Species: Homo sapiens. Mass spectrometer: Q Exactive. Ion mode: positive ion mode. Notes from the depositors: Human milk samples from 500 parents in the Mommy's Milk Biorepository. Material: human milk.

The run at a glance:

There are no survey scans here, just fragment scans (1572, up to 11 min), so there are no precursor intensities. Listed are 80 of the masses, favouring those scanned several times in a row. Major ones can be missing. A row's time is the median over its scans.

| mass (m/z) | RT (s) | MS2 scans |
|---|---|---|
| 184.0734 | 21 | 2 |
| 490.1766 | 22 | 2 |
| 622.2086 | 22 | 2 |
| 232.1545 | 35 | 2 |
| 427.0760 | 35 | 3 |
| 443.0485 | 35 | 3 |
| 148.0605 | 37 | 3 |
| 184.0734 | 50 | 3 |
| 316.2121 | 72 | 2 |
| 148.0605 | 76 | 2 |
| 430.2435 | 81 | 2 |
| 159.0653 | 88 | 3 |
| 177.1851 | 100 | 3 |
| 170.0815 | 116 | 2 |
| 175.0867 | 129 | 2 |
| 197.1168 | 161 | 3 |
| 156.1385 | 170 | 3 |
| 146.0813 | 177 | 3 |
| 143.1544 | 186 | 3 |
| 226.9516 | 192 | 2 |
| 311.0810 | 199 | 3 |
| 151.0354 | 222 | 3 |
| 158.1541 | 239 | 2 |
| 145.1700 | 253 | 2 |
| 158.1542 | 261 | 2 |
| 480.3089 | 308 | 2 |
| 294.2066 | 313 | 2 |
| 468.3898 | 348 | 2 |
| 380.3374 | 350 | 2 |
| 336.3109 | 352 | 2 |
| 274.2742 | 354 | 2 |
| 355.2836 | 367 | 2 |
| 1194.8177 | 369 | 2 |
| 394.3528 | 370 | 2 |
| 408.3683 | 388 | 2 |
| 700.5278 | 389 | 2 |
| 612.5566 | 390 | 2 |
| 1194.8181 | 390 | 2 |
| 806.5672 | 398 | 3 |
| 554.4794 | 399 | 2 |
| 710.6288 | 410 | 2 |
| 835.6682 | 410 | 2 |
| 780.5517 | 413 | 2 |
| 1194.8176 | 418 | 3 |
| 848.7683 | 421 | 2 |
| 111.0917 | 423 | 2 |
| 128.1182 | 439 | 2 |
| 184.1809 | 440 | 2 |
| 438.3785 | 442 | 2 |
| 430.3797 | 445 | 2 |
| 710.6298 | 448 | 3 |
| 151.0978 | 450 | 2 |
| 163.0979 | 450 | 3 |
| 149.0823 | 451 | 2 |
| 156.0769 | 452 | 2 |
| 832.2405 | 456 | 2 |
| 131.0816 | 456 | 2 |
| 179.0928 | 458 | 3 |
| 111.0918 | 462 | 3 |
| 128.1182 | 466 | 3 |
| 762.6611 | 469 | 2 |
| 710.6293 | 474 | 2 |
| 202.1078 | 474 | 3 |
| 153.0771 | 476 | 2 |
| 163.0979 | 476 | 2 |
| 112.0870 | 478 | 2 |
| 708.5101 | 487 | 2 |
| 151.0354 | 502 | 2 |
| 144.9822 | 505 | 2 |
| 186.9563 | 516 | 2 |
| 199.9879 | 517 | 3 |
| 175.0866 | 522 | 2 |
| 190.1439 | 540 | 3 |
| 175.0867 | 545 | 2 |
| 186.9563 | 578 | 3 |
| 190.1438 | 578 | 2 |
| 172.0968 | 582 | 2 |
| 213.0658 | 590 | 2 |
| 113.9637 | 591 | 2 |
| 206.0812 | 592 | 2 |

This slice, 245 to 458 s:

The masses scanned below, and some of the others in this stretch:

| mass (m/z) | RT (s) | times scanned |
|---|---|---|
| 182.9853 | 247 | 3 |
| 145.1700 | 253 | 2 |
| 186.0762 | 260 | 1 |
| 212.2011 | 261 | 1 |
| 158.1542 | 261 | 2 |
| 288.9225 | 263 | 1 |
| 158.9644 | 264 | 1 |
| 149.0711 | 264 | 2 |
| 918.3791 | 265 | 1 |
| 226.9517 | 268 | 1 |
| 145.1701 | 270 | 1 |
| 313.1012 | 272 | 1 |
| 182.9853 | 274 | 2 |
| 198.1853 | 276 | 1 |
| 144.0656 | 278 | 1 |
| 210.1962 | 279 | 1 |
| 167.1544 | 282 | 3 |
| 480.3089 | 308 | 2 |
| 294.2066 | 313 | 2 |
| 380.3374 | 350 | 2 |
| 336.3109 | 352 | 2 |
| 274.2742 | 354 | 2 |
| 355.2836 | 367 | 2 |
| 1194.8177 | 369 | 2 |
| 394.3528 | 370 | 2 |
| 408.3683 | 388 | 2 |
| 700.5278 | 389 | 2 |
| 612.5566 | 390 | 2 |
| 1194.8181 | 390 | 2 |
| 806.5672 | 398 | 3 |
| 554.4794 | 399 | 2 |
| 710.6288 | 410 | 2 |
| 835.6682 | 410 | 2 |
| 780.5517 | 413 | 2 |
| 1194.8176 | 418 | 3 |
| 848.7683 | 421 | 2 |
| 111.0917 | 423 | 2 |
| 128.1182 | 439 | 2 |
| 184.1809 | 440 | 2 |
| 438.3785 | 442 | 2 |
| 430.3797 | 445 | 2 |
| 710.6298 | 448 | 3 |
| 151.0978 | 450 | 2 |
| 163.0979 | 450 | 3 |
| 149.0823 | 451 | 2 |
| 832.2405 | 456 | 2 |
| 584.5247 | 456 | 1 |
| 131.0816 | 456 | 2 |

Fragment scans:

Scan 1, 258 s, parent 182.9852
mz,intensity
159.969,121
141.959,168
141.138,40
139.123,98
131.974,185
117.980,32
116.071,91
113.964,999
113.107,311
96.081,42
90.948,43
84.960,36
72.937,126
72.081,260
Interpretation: Likely inorganic or metal-containing ion.

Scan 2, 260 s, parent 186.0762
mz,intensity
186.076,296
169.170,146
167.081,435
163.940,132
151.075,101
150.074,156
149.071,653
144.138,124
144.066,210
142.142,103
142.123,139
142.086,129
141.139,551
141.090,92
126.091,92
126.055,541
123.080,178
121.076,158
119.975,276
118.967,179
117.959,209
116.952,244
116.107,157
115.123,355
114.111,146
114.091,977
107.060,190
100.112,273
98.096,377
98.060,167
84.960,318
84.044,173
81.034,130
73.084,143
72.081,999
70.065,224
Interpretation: Ion formula probably C8H12NO4+.

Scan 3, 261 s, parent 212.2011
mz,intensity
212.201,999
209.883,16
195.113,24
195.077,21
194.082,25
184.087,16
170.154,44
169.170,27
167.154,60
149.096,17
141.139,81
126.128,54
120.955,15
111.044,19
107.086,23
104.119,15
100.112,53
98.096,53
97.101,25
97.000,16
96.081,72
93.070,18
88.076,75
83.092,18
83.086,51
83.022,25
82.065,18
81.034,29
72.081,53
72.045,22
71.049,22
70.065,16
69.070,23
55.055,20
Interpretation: Ion formula probably C13H26NO+.
Annotated peaks: 212.201: precursor; 170.154: C10H20NO+; 126.128: C8H16N+; 107.086: C8H11+; 100.112: C6H14N+; 98.096: C6H12N+; 97.101: C7H13+; 96.081: C6H10N+; 93.070: C7H9+; 88.076: C4H10NO+; 83.086: C6H11+; 82.065: C5H8N+; 81.034: C5H5O+; 72.081: C4H10N+; 72.045: C3H6NO+; 71.049: C4H7O+; 70.065: C4H8N+; 69.070: C5H9+; 55.055: C4H7+

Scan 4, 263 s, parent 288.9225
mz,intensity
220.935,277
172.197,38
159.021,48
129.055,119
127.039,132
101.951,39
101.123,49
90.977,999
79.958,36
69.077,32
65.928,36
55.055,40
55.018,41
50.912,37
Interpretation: Likely inorganic or metal-containing ion.

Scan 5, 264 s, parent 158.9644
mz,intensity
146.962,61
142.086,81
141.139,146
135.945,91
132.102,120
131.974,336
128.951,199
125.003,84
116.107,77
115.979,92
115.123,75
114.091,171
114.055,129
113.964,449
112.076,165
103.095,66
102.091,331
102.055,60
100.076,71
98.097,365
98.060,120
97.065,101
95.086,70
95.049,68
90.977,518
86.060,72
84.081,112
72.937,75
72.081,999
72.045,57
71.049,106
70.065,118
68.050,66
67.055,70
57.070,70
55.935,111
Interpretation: Likely salt cluster ion. A better scan would help confirm this.

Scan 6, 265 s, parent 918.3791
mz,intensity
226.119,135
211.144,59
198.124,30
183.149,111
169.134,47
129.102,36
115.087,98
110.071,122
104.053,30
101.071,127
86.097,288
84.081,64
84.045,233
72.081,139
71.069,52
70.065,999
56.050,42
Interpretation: Fragments with one fitting formula: 115.087 C5H11N2O+, 110.071 C5H8N3+, 101.071 C4H9N2O+, 86.097 C5H12N+, 84.081 C5H10N+, 84.045 C4H6NO+, 72.081 C4H10N+, 70.065 C4H8N+. Often a marker: 86.097 (leucine or isoleucine immonium), 84.045 (glutamate or glutamine fragment), 70.065 (proline immonium); isomers are possible.

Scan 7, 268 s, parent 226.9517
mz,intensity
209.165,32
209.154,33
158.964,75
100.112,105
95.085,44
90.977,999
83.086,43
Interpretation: Likely salt cluster ion.

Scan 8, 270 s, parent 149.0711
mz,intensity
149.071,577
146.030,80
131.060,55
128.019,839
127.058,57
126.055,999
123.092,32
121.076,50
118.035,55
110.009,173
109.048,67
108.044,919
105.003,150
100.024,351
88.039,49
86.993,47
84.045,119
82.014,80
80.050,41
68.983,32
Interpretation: Ion formula probably C8H9N2O+. Much of the strong signal is not assigned to this ion.

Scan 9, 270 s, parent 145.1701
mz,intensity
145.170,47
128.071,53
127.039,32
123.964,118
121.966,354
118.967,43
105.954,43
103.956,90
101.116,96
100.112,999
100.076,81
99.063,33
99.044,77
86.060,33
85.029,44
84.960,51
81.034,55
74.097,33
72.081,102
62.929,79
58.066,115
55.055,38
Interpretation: Likely formula C8H20N2 ([M+H]+, ion C8H21N2+). Class: Organonitrogen compounds.
Candidates for C8H20N2 [M+H]+, with the chance of each: N,N'-diethylbutane-1,4-diamine, CCNCCCCNCC, p=0.32; none of these, p=0.68
Annotated peaks: 145.170: precursor; 100.112: C6H14N+; 72.081: C4H10N+; 58.066: C3H8N+

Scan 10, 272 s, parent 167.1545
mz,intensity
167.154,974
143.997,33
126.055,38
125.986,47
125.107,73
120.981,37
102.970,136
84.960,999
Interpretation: Ion formula probably C10H19N2+. This spectrum alone may not be enough to confirm it. Much of the strong signal is not assigned to this ion.

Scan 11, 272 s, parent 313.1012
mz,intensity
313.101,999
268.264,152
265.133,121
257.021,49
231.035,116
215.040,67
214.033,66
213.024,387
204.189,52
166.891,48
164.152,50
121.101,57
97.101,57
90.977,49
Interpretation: Fragments with one fitting formula: 121.101 C9H13+, 97.101 C7H13+.

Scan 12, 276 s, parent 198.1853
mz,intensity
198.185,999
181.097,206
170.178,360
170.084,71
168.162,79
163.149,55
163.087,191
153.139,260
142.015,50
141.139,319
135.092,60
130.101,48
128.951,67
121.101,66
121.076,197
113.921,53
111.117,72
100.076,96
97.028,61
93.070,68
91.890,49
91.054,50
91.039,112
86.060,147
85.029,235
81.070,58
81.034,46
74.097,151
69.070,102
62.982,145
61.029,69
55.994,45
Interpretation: Composition C12H24NO+; not identified further. A better scan would help confirm this. Much of the strong signal is not assigned to this ion.

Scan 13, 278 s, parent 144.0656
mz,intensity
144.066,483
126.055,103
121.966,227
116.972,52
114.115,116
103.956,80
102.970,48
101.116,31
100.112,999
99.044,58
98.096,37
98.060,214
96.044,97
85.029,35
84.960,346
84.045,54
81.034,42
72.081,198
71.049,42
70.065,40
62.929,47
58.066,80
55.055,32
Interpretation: Composition C6H10NO3+; not identified further. Another ion of the same compound would help confirm this. Much of the strong signal is not assigned to this ion.

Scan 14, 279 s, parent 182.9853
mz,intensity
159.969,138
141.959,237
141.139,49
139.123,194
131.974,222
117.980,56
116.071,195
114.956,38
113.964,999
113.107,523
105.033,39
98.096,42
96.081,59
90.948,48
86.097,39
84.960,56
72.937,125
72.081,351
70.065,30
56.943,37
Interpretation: Likely inorganic or metal-containing ion.

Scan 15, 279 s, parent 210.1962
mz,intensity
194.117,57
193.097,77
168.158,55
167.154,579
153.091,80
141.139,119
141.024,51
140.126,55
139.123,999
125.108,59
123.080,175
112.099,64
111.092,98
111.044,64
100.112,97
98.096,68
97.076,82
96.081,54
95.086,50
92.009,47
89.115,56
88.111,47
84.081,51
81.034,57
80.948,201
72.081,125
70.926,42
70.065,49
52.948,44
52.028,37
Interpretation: Ion formula probably C12H24N3+.
Annotated peaks: 167.154: C10H19N2+; 141.139: C8H17N2+; 139.123: C8H15N2+; 125.108: C7H13N2+; 111.092: C6H11N2+; 100.112: C6H14N+; 98.096: C6H12N+; 97.076: C5H9N2+; 96.081: C6H10N+; 95.086: C7H11+; 88.111: C5H14N+; 84.081: C5H10N+; 72.081: C4H10N+; 70.065: C4H8N+

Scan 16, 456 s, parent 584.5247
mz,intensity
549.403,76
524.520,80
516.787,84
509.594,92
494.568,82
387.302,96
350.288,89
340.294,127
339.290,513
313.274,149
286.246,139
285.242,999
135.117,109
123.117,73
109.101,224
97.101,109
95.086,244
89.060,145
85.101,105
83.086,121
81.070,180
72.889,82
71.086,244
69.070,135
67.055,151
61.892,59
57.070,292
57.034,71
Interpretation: Likely formula C35H66O5 ([M+NH4]+, ion C35H70NO5+). Class: Glycerolipids.
Annotated peaks: 339.290: C21H39O3+; 313.274: C19H37O3+; 285.242: C17H33O3+; 135.117: C10H15+; 123.117: C9H15+; 109.101: C8H13+; 97.101: C7H13+; 95.086: C7H11+; 85.101: C6H13+; 83.086: C6H11+; 81.070: C6H9+; 71.086: C5H11+; 69.070: C5H9+; 67.055: C5H7+; 57.070: C4H9+; 57.034: C3H5O+

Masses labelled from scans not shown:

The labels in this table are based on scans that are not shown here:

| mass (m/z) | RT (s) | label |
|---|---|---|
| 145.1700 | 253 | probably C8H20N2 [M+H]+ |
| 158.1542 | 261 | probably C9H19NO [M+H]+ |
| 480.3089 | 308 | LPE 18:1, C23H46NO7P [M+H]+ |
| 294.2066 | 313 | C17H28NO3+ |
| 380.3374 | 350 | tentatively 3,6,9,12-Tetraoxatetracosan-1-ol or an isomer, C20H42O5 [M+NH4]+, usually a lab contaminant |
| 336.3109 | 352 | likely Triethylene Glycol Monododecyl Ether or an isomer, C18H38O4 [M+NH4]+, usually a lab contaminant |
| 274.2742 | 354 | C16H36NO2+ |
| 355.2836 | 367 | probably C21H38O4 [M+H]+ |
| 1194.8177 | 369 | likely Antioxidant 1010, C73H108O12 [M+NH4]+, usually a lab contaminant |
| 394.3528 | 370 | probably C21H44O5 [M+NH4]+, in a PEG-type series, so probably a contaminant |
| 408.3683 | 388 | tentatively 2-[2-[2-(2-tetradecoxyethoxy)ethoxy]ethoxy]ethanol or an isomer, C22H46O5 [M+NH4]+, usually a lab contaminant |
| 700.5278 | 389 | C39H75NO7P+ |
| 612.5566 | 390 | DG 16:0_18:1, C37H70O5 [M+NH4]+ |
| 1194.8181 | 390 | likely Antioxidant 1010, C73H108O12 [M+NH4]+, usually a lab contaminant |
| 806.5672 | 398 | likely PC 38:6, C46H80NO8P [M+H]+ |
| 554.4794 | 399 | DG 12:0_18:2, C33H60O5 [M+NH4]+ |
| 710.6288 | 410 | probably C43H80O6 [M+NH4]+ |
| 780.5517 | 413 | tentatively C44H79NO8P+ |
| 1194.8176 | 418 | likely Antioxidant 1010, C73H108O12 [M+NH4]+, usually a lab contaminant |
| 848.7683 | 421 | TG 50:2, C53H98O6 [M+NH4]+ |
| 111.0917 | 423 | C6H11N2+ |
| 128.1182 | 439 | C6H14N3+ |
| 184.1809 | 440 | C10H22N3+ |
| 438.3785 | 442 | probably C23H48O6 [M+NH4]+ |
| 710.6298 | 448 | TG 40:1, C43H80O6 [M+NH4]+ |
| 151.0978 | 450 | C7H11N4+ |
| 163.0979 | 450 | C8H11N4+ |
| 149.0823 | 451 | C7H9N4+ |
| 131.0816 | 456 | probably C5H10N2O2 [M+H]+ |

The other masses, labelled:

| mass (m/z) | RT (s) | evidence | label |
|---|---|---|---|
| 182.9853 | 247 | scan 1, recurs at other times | probably an inorganic or metal-containing ion (perhaps background, or a peak's tail) |
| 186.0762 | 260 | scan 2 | tentatively C8H12NO4+ |
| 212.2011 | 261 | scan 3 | tentatively C13H26NO+ |
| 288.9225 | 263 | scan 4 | probably an inorganic or metal-containing ion |
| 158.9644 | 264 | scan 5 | probably a salt cluster ion |
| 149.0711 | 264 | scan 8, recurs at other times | tentatively C8H9N2O+ (the spectrum may be mixed) (perhaps background, or a peak's tail) |
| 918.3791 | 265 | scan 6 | no label |
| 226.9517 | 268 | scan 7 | probably a salt cluster ion |
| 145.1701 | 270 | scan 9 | probably C8H20N2 [M+H]+ |
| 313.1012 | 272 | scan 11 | no label |
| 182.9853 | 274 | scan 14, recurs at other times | probably an inorganic or metal-containing ion (perhaps background, or a peak's tail) |
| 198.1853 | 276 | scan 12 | probably C12H24NO+ (the spectrum may be mixed) |
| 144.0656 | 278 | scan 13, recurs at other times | probably C6H10NO3+ (the spectrum may be mixed) (perhaps background, or a peak's tail) |
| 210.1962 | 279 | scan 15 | tentatively C12H24N3+ |
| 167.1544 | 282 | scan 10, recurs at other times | tentatively C10H19N2+ (the spectrum may be mixed) (perhaps background, or a peak's tail) |
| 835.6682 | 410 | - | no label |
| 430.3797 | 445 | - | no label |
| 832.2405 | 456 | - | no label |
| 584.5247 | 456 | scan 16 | probably C35H66O5 [M+NH4]+ |